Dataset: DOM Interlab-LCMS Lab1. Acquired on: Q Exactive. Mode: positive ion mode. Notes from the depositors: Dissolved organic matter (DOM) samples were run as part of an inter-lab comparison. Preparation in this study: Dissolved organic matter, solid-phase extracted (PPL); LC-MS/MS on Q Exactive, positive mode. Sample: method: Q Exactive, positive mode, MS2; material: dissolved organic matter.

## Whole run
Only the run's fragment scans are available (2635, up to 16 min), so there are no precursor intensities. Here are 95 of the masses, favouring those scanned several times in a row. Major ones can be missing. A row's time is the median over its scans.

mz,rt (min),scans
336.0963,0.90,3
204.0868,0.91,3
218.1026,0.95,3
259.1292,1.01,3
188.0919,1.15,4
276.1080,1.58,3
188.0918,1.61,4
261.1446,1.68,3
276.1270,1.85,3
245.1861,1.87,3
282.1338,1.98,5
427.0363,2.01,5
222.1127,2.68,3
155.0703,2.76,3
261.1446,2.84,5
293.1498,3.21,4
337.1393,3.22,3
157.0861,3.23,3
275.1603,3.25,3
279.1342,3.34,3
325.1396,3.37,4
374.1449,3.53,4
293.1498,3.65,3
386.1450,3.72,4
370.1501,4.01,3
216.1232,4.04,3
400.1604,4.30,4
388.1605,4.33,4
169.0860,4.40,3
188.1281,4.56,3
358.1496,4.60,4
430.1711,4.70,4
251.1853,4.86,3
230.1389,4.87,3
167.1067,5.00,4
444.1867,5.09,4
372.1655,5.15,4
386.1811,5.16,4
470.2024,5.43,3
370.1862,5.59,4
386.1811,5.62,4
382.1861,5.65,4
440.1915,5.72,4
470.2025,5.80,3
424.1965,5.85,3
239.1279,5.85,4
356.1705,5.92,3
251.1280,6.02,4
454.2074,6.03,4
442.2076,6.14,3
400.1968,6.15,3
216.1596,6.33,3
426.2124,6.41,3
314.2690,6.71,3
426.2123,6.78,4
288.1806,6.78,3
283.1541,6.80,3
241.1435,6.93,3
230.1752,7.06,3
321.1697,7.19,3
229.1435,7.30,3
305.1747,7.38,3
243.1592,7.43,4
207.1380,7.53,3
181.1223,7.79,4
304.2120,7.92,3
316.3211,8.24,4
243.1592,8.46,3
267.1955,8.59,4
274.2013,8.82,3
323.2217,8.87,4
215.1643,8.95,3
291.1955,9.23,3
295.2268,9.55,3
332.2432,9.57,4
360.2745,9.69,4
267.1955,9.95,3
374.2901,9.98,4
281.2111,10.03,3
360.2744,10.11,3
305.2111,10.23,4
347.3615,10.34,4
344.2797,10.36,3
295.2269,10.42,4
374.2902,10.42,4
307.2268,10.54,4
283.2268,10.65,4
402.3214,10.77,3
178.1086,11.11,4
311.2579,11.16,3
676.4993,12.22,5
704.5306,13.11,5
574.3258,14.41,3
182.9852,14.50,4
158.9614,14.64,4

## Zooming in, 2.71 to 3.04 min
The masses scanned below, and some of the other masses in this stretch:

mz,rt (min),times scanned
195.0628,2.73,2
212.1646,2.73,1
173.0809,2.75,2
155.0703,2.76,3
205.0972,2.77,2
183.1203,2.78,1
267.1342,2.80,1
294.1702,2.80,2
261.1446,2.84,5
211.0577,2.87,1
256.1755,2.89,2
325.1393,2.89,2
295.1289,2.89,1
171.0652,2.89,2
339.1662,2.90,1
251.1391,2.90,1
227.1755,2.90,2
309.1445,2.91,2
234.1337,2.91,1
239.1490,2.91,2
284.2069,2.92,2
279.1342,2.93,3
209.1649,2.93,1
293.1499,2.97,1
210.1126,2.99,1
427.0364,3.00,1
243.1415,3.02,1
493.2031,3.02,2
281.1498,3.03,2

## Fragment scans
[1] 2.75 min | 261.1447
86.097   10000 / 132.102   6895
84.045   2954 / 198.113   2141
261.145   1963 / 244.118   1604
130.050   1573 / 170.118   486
Neutral formula C11H20N2O5 ([M+H]+); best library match gamma-Glutamylleucine, SMILES CC(C)CC(NC(=O)CCC(N)C(=O)O)C(=O)O. Isomers are not excluded. Class: Carboxylic acids and derivatives.
Assigned peaks:
- m/z 84.045 C4H6NO+
- m/z 86.097 C5H12N+
- m/z 130.050 C5H8NO3+
- m/z 132.102 C6H14NO2+
- m/z 170.118 C9H16NO2+
- m/z 198.113 C10H16NO3+
- m/z 244.118 C11H18NO5+
- m/z 261.145 C11H21N2O5+ precursor

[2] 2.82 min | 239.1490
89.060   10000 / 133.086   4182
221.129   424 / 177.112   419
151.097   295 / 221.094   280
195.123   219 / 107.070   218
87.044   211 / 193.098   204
Ion formula C10H23O6+; adduct and structure open. Estimated probability 1.00. Likely class: Organooxygen compounds.
Assigned peaks:
- m/z 89.060 C4H9O2+
- m/z 133.086 C6H13O3+
- m/z 177.112 C8H17O4+

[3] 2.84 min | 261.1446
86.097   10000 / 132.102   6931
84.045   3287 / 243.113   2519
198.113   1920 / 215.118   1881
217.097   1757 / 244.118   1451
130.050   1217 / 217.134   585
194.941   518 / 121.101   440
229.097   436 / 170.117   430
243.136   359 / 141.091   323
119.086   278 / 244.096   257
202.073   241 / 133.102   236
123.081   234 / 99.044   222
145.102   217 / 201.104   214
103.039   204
Ion C11H21N2O5+, likely [M+H]+ of C11H20N2O5; structure open. Estimated probability 0.97. Likely class: Carboxylic acids and derivatives.
Assigned peaks:
- m/z 84.045 C4H6NO+
- m/z 86.097 C5H12N+
- m/z 130.050 C5H8NO3+
- m/z 132.102 C6H14NO2+
- m/z 170.117 C9H16NO2+
- m/z 198.113 C10H16NO3+
- m/z 244.118 C11H18NO5+

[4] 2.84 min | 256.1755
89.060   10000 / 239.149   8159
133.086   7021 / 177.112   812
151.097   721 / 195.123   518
Best structure, with high confidence: pentaethylene glycol, OCCOCCOCCOCCOCCO (C10H22O6, [M+NH4]+). Estimated probability 0.91.
Structure candidates for C10H22O6 [M+NH4]+, most likely first:
- pentaethylene glycol, OCCOCCOCCOCCOCCO, p=91%
- not listed, p=9%
Assigned peaks:
- m/z 89.060 C4H9O2+ (*CCOCCO)
- m/z 133.086 C6H13O3+ (*CCOCCOCCO)
- m/z 151.097 C6H15O4+ (*OCCOCCOCCO)
- m/z 177.112 C8H17O4+ (*CCOCCOCCOCCO)
- m/z 195.123 C8H19O5+ (*OCCOCCOCCOCCO)
- m/z 239.149 C10H23O6+

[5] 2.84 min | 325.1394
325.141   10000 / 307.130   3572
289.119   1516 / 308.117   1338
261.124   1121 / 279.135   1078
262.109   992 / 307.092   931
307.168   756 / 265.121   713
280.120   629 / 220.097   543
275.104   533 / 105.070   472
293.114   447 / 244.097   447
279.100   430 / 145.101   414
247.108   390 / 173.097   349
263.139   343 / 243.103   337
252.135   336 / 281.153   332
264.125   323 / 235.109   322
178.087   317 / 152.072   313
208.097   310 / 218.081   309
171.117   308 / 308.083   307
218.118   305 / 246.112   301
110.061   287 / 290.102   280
Ion C15H21N2O6+, likely [M+H]+ of C15H20N2O6; structure open. Estimated probability 0.73.
Assigned peaks:
- m/z 105.070 C8H9+
- m/z 110.061 C6H8NO+
- m/z 145.101 C11H13+
- m/z 171.117 C13H15+
- m/z 173.097 C12H13O+
- m/z 178.087 C10H12NO2+
- m/z 208.097 C11H14NO3+
- m/z 218.081 C12H12NO3+
- m/z 218.118 C13H16NO2+
- m/z 220.097 C12H14NO3+
- m/z 244.097 C14H14NO3+
- m/z 246.112 C14H16NO3+
- m/z 247.108 C13H15N2O3+
- m/z 261.124 C14H17N2O3+
- m/z 263.139 C14H19N2O3+
- m/z 289.119 C15H17N2O4+
- m/z 290.102 C15H16NO5+
- m/z 293.114 C14H17N2O5+
- m/z 307.130 C15H19N2O5+
- m/z 325.141 C15H21N2O6+ precursor

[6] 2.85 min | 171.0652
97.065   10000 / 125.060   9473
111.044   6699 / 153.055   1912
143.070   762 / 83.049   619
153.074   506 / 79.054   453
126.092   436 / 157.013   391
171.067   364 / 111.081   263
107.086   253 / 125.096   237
Ion formula C8H11O4+; adduct and structure open. Estimated probability 1.00.
Assigned peaks:
- m/z 79.054 C6H7+
- m/z 83.049 C5H7O+
- m/z 97.065 C6H9O+
- m/z 111.044 C6H7O2+
- m/z 125.060 C7H9O2+
- m/z 143.070 C7H11O3+
- m/z 153.055 C8H9O3+
- m/z 171.067 C8H11O4+ precursor

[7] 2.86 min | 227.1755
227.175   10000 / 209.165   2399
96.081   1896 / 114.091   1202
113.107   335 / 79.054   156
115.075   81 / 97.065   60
Ion formula C12H23N2O2+; adduct and structure open. Estimated probability 0.99.
Assigned peaks:
- m/z 79.054 C6H7+
- m/z 96.081 C6H10N+
- m/z 113.107 C6H13N2+
- m/z 114.091 C6H12NO+
- m/z 209.165 C12H21N2O+
- m/z 227.175 C12H23N2O2+ precursor

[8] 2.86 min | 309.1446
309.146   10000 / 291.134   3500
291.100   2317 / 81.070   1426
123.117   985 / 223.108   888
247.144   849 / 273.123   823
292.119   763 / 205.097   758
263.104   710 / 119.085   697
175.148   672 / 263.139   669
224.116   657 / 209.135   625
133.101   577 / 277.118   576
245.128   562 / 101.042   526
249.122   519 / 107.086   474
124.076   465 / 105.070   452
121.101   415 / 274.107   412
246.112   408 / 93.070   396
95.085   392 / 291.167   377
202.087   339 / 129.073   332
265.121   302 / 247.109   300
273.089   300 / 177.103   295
Ion formula C15H21N2O5+; adduct and structure open. Estimated probability 0.99.
Assigned peaks:
- m/z 81.070 C6H9+
- m/z 93.070 C7H9+
- m/z 95.085 C7H11+
- m/z 105.070 C8H9+
- m/z 107.086 C8H11+
- m/z 119.085 C9H11+
- m/z 123.117 C9H15+
- m/z 124.076 C7H10NO+
- m/z 133.101 C10H13+
- m/z 175.148 C13H19+
- m/z 177.103 C10H13N2O+
- m/z 202.087 C12H12NO2+
- m/z 205.097 C11H13N2O2+
- m/z 223.108 C11H15N2O3+
- m/z 224.116 C11H16N2O3+•
- m/z 245.128 C14H17N2O2+
- m/z 246.112 C14H16NO3+
- m/z 247.109 C13H15N2O3+
- m/z 247.144 C14H19N2O2+
- m/z 263.104 C13H15N2O4+
- m/z 263.139 C14H19N2O3+
- m/z 273.123 C15H17N2O3+
- m/z 274.107 C15H16NO4+
- m/z 277.118 C14H17N2O4+
- m/z 291.134 C15H19N2O4+
- m/z 309.146 C15H21N2O5+ precursor

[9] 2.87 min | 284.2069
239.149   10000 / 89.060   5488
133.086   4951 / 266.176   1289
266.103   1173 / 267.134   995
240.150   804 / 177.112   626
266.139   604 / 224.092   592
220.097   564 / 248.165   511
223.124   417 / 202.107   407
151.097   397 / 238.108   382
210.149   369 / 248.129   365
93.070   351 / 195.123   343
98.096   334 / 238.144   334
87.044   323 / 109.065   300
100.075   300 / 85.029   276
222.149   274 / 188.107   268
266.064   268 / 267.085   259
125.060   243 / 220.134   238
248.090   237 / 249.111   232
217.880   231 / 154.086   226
Ion C12H30NO6+, likely [M+NH4]+ of C12H26O6; structure open. Estimated probability 0.90.
Structure candidates for C12H26O6 [M+NH4]+, most likely first:
- 3,6,9,12,15-Pentaoxaheptadecan-1-ol, CCOCCOCCOCCOCCOCCO, p=41%
- not listed, p=59%
Assigned peaks:
- m/z 89.060 C4H9O2+
- m/z 133.086 C6H13O3+
- m/z 239.149 C10H23O6+

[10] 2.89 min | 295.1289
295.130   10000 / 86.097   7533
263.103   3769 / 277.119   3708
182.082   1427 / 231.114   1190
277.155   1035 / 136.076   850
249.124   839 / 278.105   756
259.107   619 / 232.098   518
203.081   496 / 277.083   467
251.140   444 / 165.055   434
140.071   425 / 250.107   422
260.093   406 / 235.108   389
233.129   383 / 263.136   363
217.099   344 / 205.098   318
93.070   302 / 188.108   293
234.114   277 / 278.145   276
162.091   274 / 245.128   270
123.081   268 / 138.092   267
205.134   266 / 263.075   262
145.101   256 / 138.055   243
Ion C14H19N2O5+, likely [M+H]+ of C14H18N2O5; structure open. Estimated probability 0.76.
Assigned peaks:
- m/z 86.097 C5H12N+
- m/z 93.070 C7H9+
- m/z 136.076 C8H10NO+
- m/z 140.071 C7H10NO2+
- m/z 165.055 C9H9O3+
- m/z 182.082 C9H12NO3+
- m/z 203.081 C11H11N2O2+
- m/z 205.098 C11H13N2O2+
- m/z 231.114 C13H15N2O2+
- m/z 232.098 C13H14NO3+
- m/z 233.129 C13H17N2O2+
- m/z 235.108 C12H15N2O3+
- m/z 249.124 C13H17N2O3+
- m/z 250.107 C13H16NO4+
- m/z 251.140 C13H19N2O3+
- m/z 259.107 C14H15N2O3+
- m/z 260.093 C14H14NO4+
- m/z 263.103 C13H15N2O4+
- m/z 277.119 C14H17N2O4+
- m/z 295.130 C14H19N2O5+ precursor

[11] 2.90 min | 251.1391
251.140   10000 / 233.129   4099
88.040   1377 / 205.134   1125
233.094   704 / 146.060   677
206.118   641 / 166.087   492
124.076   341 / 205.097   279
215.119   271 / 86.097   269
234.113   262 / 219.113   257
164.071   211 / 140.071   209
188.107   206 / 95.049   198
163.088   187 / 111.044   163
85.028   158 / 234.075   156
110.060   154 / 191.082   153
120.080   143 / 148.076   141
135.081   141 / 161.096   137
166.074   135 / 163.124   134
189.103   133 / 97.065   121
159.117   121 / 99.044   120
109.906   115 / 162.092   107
Ion C13H19N2O3+, likely [M+H]+ of C13H18N2O3; structure open. Estimated probability 0.77.
Assigned peaks:
- m/z 86.097 C5H12N+
- m/z 88.040 C3H6NO2+
- m/z 95.049 C6H7O+
- m/z 124.076 C7H10NO+
- m/z 140.071 C7H10NO2+
- m/z 146.060 C9H8NO+
- m/z 163.088 C9H11N2O+
- m/z 164.071 C9H10NO2+
- m/z 166.087 C9H12NO2+
- m/z 188.107 C12H14NO+
- m/z 205.097 C11H13N2O2+
- m/z 205.134 C12H17N2O+
- m/z 206.118 C12H16NO2+
- m/z 219.113 C12H15N2O2+
- m/z 233.129 C13H17N2O2+
- m/z 234.113 C13H16NO3+
- m/z 251.140 C13H19N2O3+ precursor

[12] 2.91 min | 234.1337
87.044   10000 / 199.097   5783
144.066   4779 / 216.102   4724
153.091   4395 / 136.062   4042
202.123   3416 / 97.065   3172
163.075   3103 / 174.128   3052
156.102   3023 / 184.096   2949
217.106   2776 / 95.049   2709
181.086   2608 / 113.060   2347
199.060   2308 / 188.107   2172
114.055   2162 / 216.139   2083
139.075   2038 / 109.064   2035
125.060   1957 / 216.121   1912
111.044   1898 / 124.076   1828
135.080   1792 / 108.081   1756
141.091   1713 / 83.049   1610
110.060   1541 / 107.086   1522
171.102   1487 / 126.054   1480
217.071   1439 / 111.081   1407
Ion formula C10H20NO5+; adduct and structure open. Estimated probability 0.97.
Assigned peaks:
- m/z 83.049 C5H7O+
- m/z 87.044 C4H7O2+
- m/z 95.049 C6H7O+
- m/z 97.065 C6H9O+
- m/z 107.086 C8H11+
- m/z 108.081 C7H10N+
- m/z 109.064 C7H9O+
- m/z 110.060 C6H8NO+
- m/z 111.044 C6H7O2+
- m/z 111.081 C7H11O+
- m/z 113.060 C6H9O2+
- m/z 114.055 C5H8NO2+
- m/z 124.076 C7H10NO+
- m/z 125.060 C7H9O2+
- m/z 126.054 C6H8NO2+
- m/z 135.080 C9H11O+
- m/z 139.075 C8H11O2+
- m/z 141.091 C8H13O2+
- m/z 144.066 C6H10NO3+
- m/z 153.091 C9H13O2+
- m/z 156.102 C8H14NO2+
- m/z 163.075 C10H11O2+
- m/z 171.102 C9H15O3+
- m/z 181.086 C10H13O3+
- m/z 184.096 C9H14NO3+
- m/z 199.097 C10H15O4+

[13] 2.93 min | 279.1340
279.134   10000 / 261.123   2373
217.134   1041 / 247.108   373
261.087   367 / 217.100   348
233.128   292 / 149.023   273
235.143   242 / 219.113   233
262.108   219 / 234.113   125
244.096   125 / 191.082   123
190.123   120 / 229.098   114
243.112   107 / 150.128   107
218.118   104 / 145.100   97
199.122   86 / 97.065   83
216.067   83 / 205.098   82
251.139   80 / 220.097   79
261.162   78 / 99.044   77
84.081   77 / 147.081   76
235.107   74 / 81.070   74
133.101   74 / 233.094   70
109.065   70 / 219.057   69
Ion formula C14H19N2O4+; adduct and structure open. Estimated probability 0.95.
Assigned peaks:
- m/z 145.100 C11H13+
- m/z 149.023 C8H5O3+
- m/z 150.128 C10H16N+
- m/z 190.123 C12H16NO+
- m/z 191.082 C10H11N2O2+
- m/z 217.134 C13H17N2O+
- m/z 218.118 C13H16NO2+
- m/z 219.113 C12H15N2O2+
- m/z 229.098 C13H13N2O2+
- m/z 233.128 C13H17N2O2+
- m/z 234.113 C13H16NO3+
- m/z 243.112 C14H15N2O2+
- m/z 247.108 C13H15N2O3+
- m/z 261.123 C14H17N2O3+
- m/z 262.108 C14H16NO4+
- m/z 279.134 C14H19N2O4+ precursor

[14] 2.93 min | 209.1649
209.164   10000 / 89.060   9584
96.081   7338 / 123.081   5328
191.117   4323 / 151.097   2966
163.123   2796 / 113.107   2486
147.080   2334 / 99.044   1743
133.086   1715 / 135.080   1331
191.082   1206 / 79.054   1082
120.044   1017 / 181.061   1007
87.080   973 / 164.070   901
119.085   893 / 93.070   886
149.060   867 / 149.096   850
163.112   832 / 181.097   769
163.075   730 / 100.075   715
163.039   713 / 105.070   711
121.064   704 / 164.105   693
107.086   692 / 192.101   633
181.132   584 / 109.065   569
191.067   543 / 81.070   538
Best ion formula, uncertain: C12H21N2O+.

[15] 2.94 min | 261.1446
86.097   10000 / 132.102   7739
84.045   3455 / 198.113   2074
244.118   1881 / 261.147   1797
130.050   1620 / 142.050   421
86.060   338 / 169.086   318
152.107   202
[M+H]+, C11H20N2O5, CC(C)CC(NC(=O)CCC(N)C(=O)O)C(=O)O, gamma-Glutamylleucine [level 2] A positional isomer or stereoisomer could give the same spectrum. Belongs to Organic acids and derivatives > Carboxylic acids and derivatives.
Assigned peaks:
- m/z 84.045 C4H6NO+
- m/z 86.060 C4H8NO+
- m/z 86.097 C5H12N+
- m/z 130.050 C5H8NO3+
- m/z 132.102 C6H14NO2+
- m/z 142.050 C6H8NO3+
- m/z 152.107 C9H14NO+
- m/z 169.086 C9H13O3+
- m/z 198.113 C10H16NO3+
- m/z 244.118 C11H18NO5+
- m/z 261.147 C11H21N2O5+ precursor

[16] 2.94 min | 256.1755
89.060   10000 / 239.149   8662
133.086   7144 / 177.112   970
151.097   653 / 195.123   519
Best structure, with high confidence: pentaethylene glycol, OCCOCCOCCOCCOCCO (C10H22O6, [M+NH4]+). Estimated probability 0.91. Likely class: Organooxygen compounds.
Structure candidates for C10H22O6 [M+NH4]+, most likely first:
- pentaethylene glycol, OCCOCCOCCOCCOCCO, p=91%
- not listed, p=9%
Assigned peaks:
- m/z 89.060 C4H9O2+ (*CCOCCO)
- m/z 133.086 C6H13O3+ (*CCOCCOCCO)
- m/z 151.097 C6H15O4+ (*OCCOCCOCCO)
- m/z 177.112 C8H17O4+ (*CCOCCOCCOCCO)
- m/z 195.123 C8H19O5+ (*OCCOCCOCCOCCO)
- m/z 239.149 C10H23O6+

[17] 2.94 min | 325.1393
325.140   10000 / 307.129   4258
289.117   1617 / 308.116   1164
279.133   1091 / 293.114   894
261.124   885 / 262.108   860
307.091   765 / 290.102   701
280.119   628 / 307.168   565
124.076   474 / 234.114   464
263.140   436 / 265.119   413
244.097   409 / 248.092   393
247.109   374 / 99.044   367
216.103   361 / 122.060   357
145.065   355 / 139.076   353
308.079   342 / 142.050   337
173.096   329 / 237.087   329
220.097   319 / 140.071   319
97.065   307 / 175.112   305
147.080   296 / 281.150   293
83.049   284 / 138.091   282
Ion formula C15H21N2O6+; adduct and structure open. Estimated probability 0.99.
Assigned peaks:
- m/z 83.049 C5H7O+
- m/z 97.065 C6H9O+
- m/z 99.044 C5H7O2+
- m/z 122.060 C7H8NO+
- m/z 124.076 C7H10NO+
- m/z 138.091 C8H12NO+
- m/z 139.076 C8H11O2+
- m/z 140.071 C7H10NO2+
- m/z 142.050 C6H8NO3+
- m/z 145.065 C10H9O+
- m/z 147.080 C10H11O+
- m/z 173.096 C12H13O+
- m/z 175.112 C12H15O+
- m/z 216.103 C13H14NO2+
- m/z 220.097 C12H14NO3+
- m/z 234.114 C13H16NO3+
- m/z 237.087 C11H13N2O4+
- m/z 244.097 C14H14NO3+
- m/z 248.092 C13H14NO4+
- m/z 261.124 C14H17N2O3+
- m/z 262.108 C14H16NO4+
- m/z 265.119 C13H17N2O4+
- m/z 279.133 C14H19N2O4+
- m/z 280.119 C14H18NO5+
- m/z 281.150 C14H21N2O4+
- m/z 290.102 C15H16NO5+
- m/z 293.114 C14H17N2O5+
- m/z 307.129 C15H19N2O5+
- m/z 325.140 C15H21N2O6+ precursor

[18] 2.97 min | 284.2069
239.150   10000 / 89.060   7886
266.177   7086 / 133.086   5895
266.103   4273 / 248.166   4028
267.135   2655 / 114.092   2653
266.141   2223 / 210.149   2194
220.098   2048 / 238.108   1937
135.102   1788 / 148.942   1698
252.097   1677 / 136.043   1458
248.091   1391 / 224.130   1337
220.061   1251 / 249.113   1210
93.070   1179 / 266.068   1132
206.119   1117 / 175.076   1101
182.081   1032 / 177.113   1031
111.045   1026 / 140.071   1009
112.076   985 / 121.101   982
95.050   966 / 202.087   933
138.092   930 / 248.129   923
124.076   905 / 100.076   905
Ion formula C12H30NO6+; adduct and structure open. A better scan would help confirm this.

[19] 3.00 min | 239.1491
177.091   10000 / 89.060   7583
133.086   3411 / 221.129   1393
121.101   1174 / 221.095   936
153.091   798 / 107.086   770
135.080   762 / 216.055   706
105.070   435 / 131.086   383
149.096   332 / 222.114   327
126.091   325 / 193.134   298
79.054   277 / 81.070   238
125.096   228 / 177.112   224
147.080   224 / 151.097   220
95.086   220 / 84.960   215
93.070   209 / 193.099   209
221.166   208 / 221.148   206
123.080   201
Appears at about the same time as scan 4, and the two masses fit one molecule, C10H22O6, as [M+NH4]+ there and [M+H]+ here. Going by this scan only: Small ions: 133.086 C6H13O3+, 89.060 C4H9O2+. No formula scored well. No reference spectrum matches.

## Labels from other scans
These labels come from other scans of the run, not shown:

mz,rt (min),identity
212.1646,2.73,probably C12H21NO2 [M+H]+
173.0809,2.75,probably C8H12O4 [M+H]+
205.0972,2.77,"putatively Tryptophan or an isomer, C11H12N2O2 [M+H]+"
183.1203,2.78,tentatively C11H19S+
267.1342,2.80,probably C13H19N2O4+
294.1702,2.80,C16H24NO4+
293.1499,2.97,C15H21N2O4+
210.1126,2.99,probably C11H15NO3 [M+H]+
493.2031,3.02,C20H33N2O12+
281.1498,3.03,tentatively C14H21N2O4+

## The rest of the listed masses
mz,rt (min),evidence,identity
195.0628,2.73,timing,probably [M+Na]+ of the molecule that gives 173.0809 (C8H12O4)
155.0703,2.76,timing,probably [M+H-H2O]+ of the molecule that gives 173.0809 (C8H12O4)
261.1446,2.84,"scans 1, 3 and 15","putatively gamma-Glutamylleucine or an isomer, C11H20N2O5 [M+H]+"
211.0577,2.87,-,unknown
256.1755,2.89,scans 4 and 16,"pentaethylene glycol, C10H22O6 [M+NH4]+, usually a lab contaminant"
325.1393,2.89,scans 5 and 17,probably C15H20N2O6 [M+H]+
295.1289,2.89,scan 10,probably C14H18N2O5 [M+H]+
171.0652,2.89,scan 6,C8H11O4+
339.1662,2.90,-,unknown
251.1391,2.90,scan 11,probably C13H18N2O3 [M+H]+
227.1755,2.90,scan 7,C12H23N2O2+
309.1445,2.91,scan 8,C15H21N2O5+
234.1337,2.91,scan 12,C10H20NO5+
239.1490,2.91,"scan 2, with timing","probably [M+H]+ of the molecule that gives 256.1755 (pentaethylene glycol), usually a lab contaminant"
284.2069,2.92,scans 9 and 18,probably C12H26O6 [M+NH4]+
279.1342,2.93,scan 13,C14H19N2O4+
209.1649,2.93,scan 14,tentatively C12H21N2O+
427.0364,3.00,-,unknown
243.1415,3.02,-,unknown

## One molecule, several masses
- At 2.75 min, 3 masses probably come from one molecule, C8H12O4: 173.0809 [M+H]+, 195.0628 [M+Na]+ and 155.0703 [M+H-H2O]+.
- At 2.89 min, 2 masses probably come from one molecule, pentaethylene glycol (C10H22O6), usually a lab contaminant: 256.1755 [M+NH4]+ and 239.1490 [M+H]+.